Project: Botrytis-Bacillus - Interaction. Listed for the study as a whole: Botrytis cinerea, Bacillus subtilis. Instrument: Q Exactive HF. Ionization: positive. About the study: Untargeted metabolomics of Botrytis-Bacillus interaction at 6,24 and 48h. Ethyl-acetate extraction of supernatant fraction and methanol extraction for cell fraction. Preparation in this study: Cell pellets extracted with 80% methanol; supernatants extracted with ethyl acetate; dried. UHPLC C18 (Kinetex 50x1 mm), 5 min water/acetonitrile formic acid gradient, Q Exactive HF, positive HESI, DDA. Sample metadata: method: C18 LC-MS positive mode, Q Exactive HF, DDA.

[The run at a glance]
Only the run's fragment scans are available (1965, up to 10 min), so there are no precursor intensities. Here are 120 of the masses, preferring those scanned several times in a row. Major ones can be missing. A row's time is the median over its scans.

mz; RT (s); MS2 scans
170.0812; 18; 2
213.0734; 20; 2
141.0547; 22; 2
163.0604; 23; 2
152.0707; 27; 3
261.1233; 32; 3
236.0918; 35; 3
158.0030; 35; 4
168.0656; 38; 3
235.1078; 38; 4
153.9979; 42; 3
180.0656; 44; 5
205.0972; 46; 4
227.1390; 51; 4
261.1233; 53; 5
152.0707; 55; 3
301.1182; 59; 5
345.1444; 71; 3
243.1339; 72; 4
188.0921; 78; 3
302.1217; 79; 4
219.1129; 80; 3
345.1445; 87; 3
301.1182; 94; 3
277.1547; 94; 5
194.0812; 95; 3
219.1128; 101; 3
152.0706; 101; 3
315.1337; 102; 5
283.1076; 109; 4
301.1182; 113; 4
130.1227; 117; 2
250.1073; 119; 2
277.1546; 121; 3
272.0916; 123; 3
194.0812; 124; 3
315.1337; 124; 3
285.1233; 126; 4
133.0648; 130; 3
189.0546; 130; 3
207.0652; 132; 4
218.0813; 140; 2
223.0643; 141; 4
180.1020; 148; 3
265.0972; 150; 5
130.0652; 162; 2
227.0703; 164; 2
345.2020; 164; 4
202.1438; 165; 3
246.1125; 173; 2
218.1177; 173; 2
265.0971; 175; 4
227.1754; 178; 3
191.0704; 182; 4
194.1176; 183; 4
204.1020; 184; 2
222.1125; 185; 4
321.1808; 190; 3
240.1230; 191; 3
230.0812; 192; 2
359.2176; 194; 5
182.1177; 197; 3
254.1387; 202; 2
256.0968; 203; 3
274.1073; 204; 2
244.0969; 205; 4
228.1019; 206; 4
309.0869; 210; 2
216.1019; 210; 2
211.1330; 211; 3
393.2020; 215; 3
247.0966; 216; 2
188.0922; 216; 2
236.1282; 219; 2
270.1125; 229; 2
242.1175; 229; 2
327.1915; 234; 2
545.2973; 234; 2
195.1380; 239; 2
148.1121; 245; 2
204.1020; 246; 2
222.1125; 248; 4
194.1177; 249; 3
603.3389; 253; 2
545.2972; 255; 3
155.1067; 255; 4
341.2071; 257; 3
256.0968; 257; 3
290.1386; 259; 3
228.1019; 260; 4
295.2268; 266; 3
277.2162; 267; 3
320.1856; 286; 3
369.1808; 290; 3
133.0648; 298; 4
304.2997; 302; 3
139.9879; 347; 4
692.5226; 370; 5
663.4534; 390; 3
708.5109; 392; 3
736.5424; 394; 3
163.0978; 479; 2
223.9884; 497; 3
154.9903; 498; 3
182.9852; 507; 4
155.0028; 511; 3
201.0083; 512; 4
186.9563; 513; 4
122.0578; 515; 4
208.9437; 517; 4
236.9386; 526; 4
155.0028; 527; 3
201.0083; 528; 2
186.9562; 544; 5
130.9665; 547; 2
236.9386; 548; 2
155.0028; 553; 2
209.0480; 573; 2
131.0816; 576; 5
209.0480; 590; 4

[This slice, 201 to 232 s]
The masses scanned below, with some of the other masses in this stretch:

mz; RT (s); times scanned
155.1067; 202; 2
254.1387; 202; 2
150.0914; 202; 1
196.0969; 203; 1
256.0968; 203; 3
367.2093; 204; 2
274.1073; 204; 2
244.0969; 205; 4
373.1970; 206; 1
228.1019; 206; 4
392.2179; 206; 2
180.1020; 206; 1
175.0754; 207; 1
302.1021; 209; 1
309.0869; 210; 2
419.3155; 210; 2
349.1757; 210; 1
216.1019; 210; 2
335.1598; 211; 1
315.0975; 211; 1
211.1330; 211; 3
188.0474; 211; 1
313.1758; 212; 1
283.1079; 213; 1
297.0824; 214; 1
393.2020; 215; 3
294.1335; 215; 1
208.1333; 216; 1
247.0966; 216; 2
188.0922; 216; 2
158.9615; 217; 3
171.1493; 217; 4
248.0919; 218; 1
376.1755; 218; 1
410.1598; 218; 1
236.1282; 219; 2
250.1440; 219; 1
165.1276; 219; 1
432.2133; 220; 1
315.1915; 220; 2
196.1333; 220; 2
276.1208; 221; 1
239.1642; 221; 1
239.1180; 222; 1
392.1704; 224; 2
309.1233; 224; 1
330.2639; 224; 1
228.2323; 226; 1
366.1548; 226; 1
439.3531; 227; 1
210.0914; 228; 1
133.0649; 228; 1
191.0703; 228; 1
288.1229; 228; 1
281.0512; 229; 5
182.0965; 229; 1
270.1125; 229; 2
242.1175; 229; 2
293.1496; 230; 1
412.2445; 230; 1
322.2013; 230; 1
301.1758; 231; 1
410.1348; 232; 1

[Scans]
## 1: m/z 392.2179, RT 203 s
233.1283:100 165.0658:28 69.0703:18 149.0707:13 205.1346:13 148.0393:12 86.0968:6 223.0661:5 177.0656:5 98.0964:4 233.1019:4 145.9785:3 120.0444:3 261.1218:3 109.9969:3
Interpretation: Tentative composition C20H30N3O5+. Confidence 0.77.
Annotated peaks: 233.1283 = C13H17N2O2+; 205.1346 = C12H17N2O+; 177.0656 = C9H9N2O2+; 165.0658 = C8H9N2O2+; 149.0707 = C8H9N2O+; 148.0393 = C8H6NO2+; 86.0968 = C5H12N+; 69.0703 = C5H9+

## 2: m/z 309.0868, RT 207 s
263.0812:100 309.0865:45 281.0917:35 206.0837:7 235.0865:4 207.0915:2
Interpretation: Likely Flazin, O=C(O)c1cc2c([nH]c3ccccc32)c(-c2ccc(CO)o2)n1 (C17H12N2O4, [M+H]+). Confidence 0.76.
Annotated peaks: 309.0865 = precursor; 281.0917 = C16H13N2O3+ loss of CO; 263.0812 = C16H11N2O2+ loss of CH2O2
Chance of each structure for C17H12N2O4 [M+H]+: Flazin, O=C(O)c1cc2c([nH]c3ccccc32)c(-c2ccc(CO)o2)n1 (0.76); something else (0.24)

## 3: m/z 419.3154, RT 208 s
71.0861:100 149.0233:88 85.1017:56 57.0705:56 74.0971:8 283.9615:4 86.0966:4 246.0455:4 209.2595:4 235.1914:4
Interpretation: C26H43O4+; most likely C26H42O4 as [M+H]+. No structure assigned. Confidence 0.97. Class: Benzene and substituted derivatives.
Annotated peaks: 149.0233 = C8H5O3+; 85.1017 = C6H13+; 71.0861 = C5H11+; 57.0705 = C4H9+

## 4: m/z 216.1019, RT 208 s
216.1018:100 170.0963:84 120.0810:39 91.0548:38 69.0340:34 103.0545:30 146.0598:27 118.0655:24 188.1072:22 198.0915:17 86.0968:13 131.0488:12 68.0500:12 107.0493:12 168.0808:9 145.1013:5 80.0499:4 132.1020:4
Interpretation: C13H14NO2+; most likely C13H13NO2 as [M+H]+. No structure assigned. Confidence 0.75.
Annotated peaks: 216.1018 = precursor; 198.0915 = C13H12NO+ loss of H2O; 188.1072 = C12H14NO+ loss of CO; 170.0963 = C12H12N+ loss of CH2O2; 168.0808 = C12H10N+ loss of CH4O2; 146.0598 = C9H8NO+ loss of C4H6O; 145.1013 = C11H13+ loss of C2HNO2; 131.0488 = C9H7O+ loss of C4H7NO; 120.0810 = C8H10N+ loss of C5H4O2; 118.0655 = C8H8N+ loss of C5H6O2; 107.0493 = C7H7O+; 103.0545 = C8H7+; 91.0548 = C7H7+; 80.0499 = C5H6N+; 69.0340 = C4H5O+; 68.0500 = C4H6N+

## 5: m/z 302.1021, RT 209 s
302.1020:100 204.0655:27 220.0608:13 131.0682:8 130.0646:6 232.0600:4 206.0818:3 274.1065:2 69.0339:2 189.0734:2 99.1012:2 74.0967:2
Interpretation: Tentative composition C16H16NO5+. A better scan would help confirm this. Confidence 0.78.
Annotated peaks: 302.1020 = precursor; 232.0600 = C12H10NO4+ loss of C4H6O; 220.0608 = C11H10NO4+ loss of C5H6O; 206.0818 = C11H12NO3+ loss of C5H4O2; 204.0655 = C11H10NO3+ loss of C5H6O2; 130.0646 = C9H8N+; 69.0339 = C4H5O+

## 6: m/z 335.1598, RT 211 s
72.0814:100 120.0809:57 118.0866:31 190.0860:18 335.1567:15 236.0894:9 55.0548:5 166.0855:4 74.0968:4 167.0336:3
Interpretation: Tentative composition C17H23N2O5+. Confidence 0.66.
Annotated peaks: 190.0860 = C11H12NO2+; 120.0809 = C8H10N+; 118.0866 = C5H12NO2+; 72.0814 = C4H10N+; 55.0548 = C4H7+

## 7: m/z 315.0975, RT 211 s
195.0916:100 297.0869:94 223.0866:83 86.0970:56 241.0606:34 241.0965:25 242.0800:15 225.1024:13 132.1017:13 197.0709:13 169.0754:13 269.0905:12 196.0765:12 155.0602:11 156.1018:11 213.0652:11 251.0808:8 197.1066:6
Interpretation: C16H15N2O5+; most likely C16H14N2O5 as [M+H]+. No structure assigned. Confidence 0.98.
Annotated peaks: 297.0869 = C16H13N2O4+ loss of H2O; 241.0606 = C13H9N2O3+ loss of C3H6O2; 225.1024 = C14H13N2O+ loss of C2H2O4; 223.0866 = C14H11N2O+ loss of C2H4O4; 197.0709 = C12H9N2O+; 196.0765 = C13H10NO+; 195.0916 = C13H11N2+; 155.0602 = C10H7N2+

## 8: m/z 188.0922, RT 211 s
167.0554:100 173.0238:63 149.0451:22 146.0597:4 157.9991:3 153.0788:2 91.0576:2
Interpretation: Likely siloxane background ion. Confidence 0.95.

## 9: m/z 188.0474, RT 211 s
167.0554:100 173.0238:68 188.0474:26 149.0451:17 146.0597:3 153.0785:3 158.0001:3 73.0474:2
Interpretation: Likely siloxane background ion. Confidence 0.95.

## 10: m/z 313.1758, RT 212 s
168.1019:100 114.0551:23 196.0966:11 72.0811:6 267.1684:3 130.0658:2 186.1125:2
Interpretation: C15H25N2O5+; most likely C15H24N2O5 as [M+H]+. No structure assigned. Confidence 0.78. Class: Carboxylic acids and derivatives.
Annotated peaks: 196.0966 = C10H14NO3+; 168.1019 = C9H14NO2+; 114.0551 = C5H8NO2+; 72.0811 = C4H10N+

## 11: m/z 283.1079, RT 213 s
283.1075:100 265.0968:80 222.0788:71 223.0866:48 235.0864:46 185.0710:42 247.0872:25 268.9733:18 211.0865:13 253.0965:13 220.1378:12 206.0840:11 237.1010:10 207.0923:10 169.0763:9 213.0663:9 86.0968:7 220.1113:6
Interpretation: C16H15N2O3+; most likely C16H14N2O3 as [M+H]+. No structure assigned. Confidence 0.88.
Annotated peaks: 283.1075 = precursor; 265.0968 = C16H13N2O2+ loss of H2O; 247.0872 = C16H11N2O+ loss of 2 H2O; 235.0864 = C15H11N2O+ loss of CH4O2; 223.0866 = C14H11N2O+ loss of C2H4O2; 222.0788 = C14H10N2O+•; 213.0663 = C12H9N2O2+ loss of C4H6O; 211.0865 = C13H11N2O+ loss of C3H4O2; 207.0923 = C14H11N2+ loss of C2H4O3; 206.0840 = C14H10N2+•; 185.0710 = C11H9N2O+ loss of C5H6O2; 169.0763 = C11H9N2+
Chance of each structure: O=C(CO)CCC(=O)c1nccc2c1[nH]c1ccccc12 as [M+H]+ (in silico) (0.13); 3,4,5-trihydroxy-1-(9H-pyrido[3,4-b]indol-1-yl)pentan-1-one, O=C(CC(O)C(O)CO)c1nccc2c1[nH]c1ccccc12 as [M+H-H2O]+ (0.07); OCC(O)C1C=C(O)c2nccc3c4ccccc4n1c23 as [M+H]+ (in silico) (0.03); something else (0.77)

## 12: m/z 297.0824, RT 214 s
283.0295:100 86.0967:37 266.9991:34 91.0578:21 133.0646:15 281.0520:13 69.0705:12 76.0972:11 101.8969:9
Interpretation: Probably not a sample metabolite as such: iron adduct ion, FeC10H25O4S+. Confidence 0.68.

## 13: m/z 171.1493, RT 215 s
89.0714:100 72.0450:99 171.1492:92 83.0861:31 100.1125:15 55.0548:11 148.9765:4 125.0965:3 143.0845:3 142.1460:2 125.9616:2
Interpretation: C9H19N2O+; most likely C9H18N2O as [M+H]+. No structure assigned. Confidence 0.90.
Annotated peaks: 171.1492 = precursor; 100.1125 = C6H14N+ loss of C3H5NO; 89.0714 = C3H9N2O+ loss of C6H10; 83.0861 = C6H11+ loss of C3H8N2O; 72.0450 = C3H6NO+ loss of C6H13N; 55.0548 = C4H7+
Chance of each structure for C9H18N2O [M+H]+: 3-Cyclohexyl-1,1-dimethylurea, CN(C)C(=O)NC1CCCCC1 (0.28); something else (0.72)

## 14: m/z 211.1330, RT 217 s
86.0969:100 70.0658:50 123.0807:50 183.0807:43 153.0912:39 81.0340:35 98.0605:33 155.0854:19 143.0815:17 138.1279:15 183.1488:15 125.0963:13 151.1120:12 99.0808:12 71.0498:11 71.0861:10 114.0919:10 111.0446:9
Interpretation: Neutral losses: C2H4O2 to 151.1120. By mass alone: 151.1120 C10H15O+, 143.0815 C6H11N2O2+, 138.1279 C9H16N+, 125.0963 C8H13O+, 123.0807 C8H11O+, 111.0446 C6H7O2+, 99.0808 C6H11O+, 86.0969 C5H12N+, 81.0340 C5H5O+, 71.0861 C5H11+, 71.0498 C4H7O+.

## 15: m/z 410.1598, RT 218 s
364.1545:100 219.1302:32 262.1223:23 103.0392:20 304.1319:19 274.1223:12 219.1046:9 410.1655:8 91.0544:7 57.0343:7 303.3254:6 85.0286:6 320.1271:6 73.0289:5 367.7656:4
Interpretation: Tentative composition C23H24NO6+. Confidence 0.83.
Annotated peaks: 410.1655 = precursor; 364.1545 = C22H22NO4+ loss of CH2O2; 304.1319 = C17H20O5+•; 274.1223 = C19H16NO+; 262.1223 = C18H16NO+; 103.0392 = C4H7O3+; 91.0544 = C7H7+; 85.0286 = C4H5O2+; 73.0289 = C3H5O2+; 57.0343 = C3H5O+

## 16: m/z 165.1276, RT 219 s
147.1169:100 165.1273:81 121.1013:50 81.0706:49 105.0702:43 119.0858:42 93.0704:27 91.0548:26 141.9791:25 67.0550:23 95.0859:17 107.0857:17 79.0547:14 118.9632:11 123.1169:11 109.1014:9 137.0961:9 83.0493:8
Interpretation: C11H17O+; most likely C11H16O as [M+H]+. No structure assigned. Confidence 0.81.
Annotated peaks: 165.1273 = precursor; 147.1169 = C11H15+ loss of H2O; 137.0961 = C9H13O+ loss of C2H4; 123.1169 = C9H15+ loss of C2H2O; 121.1013 = C9H13+ loss of C2H4O; 119.0858 = C9H11+ loss of C2H6O; 109.1014 = C8H13+ loss of C3H4O; 107.0857 = C8H11+ loss of C3H6O; 105.0702 = C8H9+ loss of C3H8O; 95.0859 = C7H11+ loss of C4H6O; 93.0704 = C7H9+ loss of C4H8O; 91.0548 = C7H7+ loss of C4H10O; 83.0493 = C5H7O+ loss of C6H10; 81.0706 = C6H9+ loss of C5H8O; 79.0547 = C6H7+ loss of C5H10O; 67.0550 = C5H7+ loss of C6H10O
Chance of each structure for C11H16O [M+H]+: bicyclo[5.3.1]undec-7-en-2-one, O=C1CCCCC2=CCCC1C2 (0.10); something else (0.90)

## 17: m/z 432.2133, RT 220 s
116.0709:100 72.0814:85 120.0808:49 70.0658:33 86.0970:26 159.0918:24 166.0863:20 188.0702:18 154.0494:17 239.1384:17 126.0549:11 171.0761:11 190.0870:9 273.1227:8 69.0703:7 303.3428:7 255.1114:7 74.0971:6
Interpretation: Tentative composition C22H30N3O6+. Confidence 0.51.
Annotated peaks: 190.0870 = C11H12NO2+; 188.0702 = C11H10NO2+; 171.0761 = C7H11N2O3+; 166.0863 = C9H12NO2+; 159.0918 = C10H11N2+; 154.0494 = C7H8NO3+; 126.0549 = C6H8NO2+; 120.0808 = C8H10N+; 116.0709 = C5H10NO2+; 86.0970 = C5H12N+; 74.0971 = C4H12N+; 72.0814 = C4H10N+; 70.0658 = C4H8N+; 69.0703 = C5H9+

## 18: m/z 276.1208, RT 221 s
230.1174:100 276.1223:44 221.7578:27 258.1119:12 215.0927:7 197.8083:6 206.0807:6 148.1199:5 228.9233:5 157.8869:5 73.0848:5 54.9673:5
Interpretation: Tentative composition C13H19NNaO4+. This ion alone may not settle the call.

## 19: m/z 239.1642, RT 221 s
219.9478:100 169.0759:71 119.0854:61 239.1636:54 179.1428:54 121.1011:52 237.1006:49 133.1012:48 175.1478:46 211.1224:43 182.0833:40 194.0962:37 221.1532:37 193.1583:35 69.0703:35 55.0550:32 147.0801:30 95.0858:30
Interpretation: Composition C14H23O3+; not identified further. Confidence 0.99.
Annotated peaks: 239.1636 = precursor; 221.1532 = C14H21O2+ loss of H2O; 193.1583 = C13H21O+ loss of CH2O2; 179.1428 = C12H19O+ loss of C2H4O2; 175.1478 = C13H19+ loss of CH2O2 + H2O; 133.1012 = C10H13+; 121.1011 = C9H13+; 119.0854 = C9H11+; 95.0858 = C7H11+; 69.0703 = C5H9+; 55.0550 = C4H7+

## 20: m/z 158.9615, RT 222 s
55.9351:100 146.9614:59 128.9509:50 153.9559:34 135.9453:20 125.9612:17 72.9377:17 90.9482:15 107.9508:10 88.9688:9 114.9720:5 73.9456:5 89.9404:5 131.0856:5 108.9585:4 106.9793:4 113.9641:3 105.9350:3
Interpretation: Likely salt cluster ion. Confidence 0.80.

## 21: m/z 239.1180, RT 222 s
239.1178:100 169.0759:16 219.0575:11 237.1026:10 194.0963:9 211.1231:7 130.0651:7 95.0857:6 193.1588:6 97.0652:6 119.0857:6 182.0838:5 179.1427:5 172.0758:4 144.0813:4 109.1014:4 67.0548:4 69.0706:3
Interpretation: C15H15N2O+; most likely C15H14N2O as [M+H]+. No structure assigned. Confidence 0.74.
Annotated peaks: 239.1178 = precursor; 211.1231 = C14H15N2+ loss of CO; 194.0963 = C14H12N+ loss of CH3NO; 182.0838 = C12H10N2+•; 172.0758 = C11H10NO+ loss of C4H5N; 169.0759 = C11H9N2+ loss of C4H6O; 144.0813 = C10H10N+ loss of C5H5NO; 130.0651 = C9H8N+; 119.0857 = C9H11+; 97.0652 = C6H9O+; 95.0857 = C7H11+; 69.0706 = C5H9+; 67.0548 = C5H7+

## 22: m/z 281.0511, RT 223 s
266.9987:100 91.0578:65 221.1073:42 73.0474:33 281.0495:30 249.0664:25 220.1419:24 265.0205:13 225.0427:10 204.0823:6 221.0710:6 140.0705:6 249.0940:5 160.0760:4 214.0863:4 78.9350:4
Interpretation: Likely siloxane background ion. Confidence 0.95.

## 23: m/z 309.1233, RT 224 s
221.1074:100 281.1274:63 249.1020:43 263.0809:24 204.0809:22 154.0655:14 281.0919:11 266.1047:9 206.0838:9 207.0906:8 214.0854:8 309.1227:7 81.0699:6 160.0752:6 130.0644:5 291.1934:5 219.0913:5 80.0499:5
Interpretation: C18H17N2O3+; most likely C18H16N2O3 as [M+H]+. No structure assigned. Confidence 0.78.
Annotated peaks: 309.1227 = precursor; 281.0919 = C16H13N2O3+ loss of C2H4; 249.1020 = C16H13N2O+ loss of C2H4O2; 221.1074 = C15H13N2+ loss of C3H4O3; 219.0913 = C15H11N2+ loss of C3H6O3; 204.0809 = C15H10N+; 160.0752 = C10H10NO+; 154.0655 = C11H8N+; 81.0699 = C6H9+; 80.0499 = C5H6N+

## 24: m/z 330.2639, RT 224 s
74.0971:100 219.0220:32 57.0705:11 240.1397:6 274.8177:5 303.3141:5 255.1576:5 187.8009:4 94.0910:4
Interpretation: Composition C18H36NO4+; not identified further. A better scan would help confirm this. Confidence 0.92.
Annotated peaks: 74.0971 = C4H12N+; 57.0705 = C4H9+
Chance of each structure for C18H35NO4 [M+H]+: 3-[2-carboxyethyl(dodecyl)amino]propanoic acid, CCCCCCCCCCCCN(CCC(=O)O)CCC(=O)O (0.16); something else (0.84)

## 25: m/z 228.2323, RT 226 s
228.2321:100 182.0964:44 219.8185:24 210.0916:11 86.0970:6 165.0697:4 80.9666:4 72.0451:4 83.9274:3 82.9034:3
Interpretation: Tentative composition C14H30NO+. A better scan would help confirm this.

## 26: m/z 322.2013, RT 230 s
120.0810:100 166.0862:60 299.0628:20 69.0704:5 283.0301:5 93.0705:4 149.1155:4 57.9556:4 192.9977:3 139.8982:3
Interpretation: C18H28NO4+; most likely C18H27NO4 as [M+H]+. No structure assigned. Confidence 0.99.
Annotated peaks: 166.0862 = C9H12NO2+; 120.0810 = C8H10N+; 93.0705 = C7H9+; 69.0704 = C5H9+

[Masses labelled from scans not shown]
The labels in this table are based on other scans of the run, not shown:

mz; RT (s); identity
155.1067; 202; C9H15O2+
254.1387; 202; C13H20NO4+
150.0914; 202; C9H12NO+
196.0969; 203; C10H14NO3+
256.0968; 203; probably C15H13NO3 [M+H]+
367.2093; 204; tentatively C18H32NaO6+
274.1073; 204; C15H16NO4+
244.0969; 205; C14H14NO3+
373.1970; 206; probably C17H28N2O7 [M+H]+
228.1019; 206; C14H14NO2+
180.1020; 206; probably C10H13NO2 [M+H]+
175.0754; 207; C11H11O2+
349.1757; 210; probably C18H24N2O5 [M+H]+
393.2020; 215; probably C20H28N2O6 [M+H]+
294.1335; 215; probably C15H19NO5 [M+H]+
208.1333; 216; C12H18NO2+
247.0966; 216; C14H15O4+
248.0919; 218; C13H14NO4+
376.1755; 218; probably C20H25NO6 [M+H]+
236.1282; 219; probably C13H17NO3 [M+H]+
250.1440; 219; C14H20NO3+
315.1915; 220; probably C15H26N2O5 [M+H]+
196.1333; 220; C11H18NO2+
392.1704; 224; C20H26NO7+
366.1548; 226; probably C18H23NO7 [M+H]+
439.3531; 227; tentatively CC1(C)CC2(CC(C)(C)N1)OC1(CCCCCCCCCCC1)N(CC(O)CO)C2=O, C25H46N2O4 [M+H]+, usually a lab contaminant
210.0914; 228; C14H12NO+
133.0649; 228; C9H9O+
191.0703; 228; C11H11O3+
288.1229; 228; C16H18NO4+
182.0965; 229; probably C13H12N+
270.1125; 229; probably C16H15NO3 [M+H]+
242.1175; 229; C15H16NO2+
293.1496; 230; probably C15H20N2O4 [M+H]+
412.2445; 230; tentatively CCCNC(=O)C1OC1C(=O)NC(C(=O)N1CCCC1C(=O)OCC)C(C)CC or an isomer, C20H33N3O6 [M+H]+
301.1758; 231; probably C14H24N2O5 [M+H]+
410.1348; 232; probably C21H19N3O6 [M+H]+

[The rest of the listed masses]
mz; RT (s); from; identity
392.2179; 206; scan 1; tentatively C20H30N3O5+
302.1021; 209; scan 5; tentatively C16H16NO5+
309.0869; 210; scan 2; likely Flazin, C17H12N2O4 [M+H]+
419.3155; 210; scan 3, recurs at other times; probably C26H42O4 [M+H]+ (perhaps background, or a peak's tail)
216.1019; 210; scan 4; probably C13H13NO2 [M+H]+
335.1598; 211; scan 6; tentatively C17H23N2O5+
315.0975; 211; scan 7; probably C16H14N2O5 [M+H]+
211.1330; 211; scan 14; unknown
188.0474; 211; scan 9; probably a siloxane background ion
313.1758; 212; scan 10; probably C15H24N2O5 [M+H]+
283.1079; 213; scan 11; probably C16H14N2O3 [M+H]+
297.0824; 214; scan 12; probably an iron adduct ion
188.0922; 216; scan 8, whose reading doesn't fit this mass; unknown
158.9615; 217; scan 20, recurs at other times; probably a salt cluster ion (perhaps background, or a peak's tail)
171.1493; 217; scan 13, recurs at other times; probably C9H18N2O [M+H]+ (perhaps background, or a peak's tail)
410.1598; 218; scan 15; tentatively C23H24NO6+
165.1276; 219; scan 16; probably C11H16O [M+H]+
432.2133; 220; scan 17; tentatively C22H30N3O6+
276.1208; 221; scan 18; tentatively C13H19NNaO4+
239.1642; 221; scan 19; C14H23O3+
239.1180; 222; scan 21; probably C15H14N2O [M+H]+
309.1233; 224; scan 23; probably C18H16N2O3 [M+H]+
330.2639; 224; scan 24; probably C18H36NO4+
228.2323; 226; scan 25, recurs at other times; tentatively C14H30NO+ (perhaps background, or a peak's tail)
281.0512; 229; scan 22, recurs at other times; probably a siloxane background ion (perhaps background, or a peak's tail)
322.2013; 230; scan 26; probably C18H27NO4 [M+H]+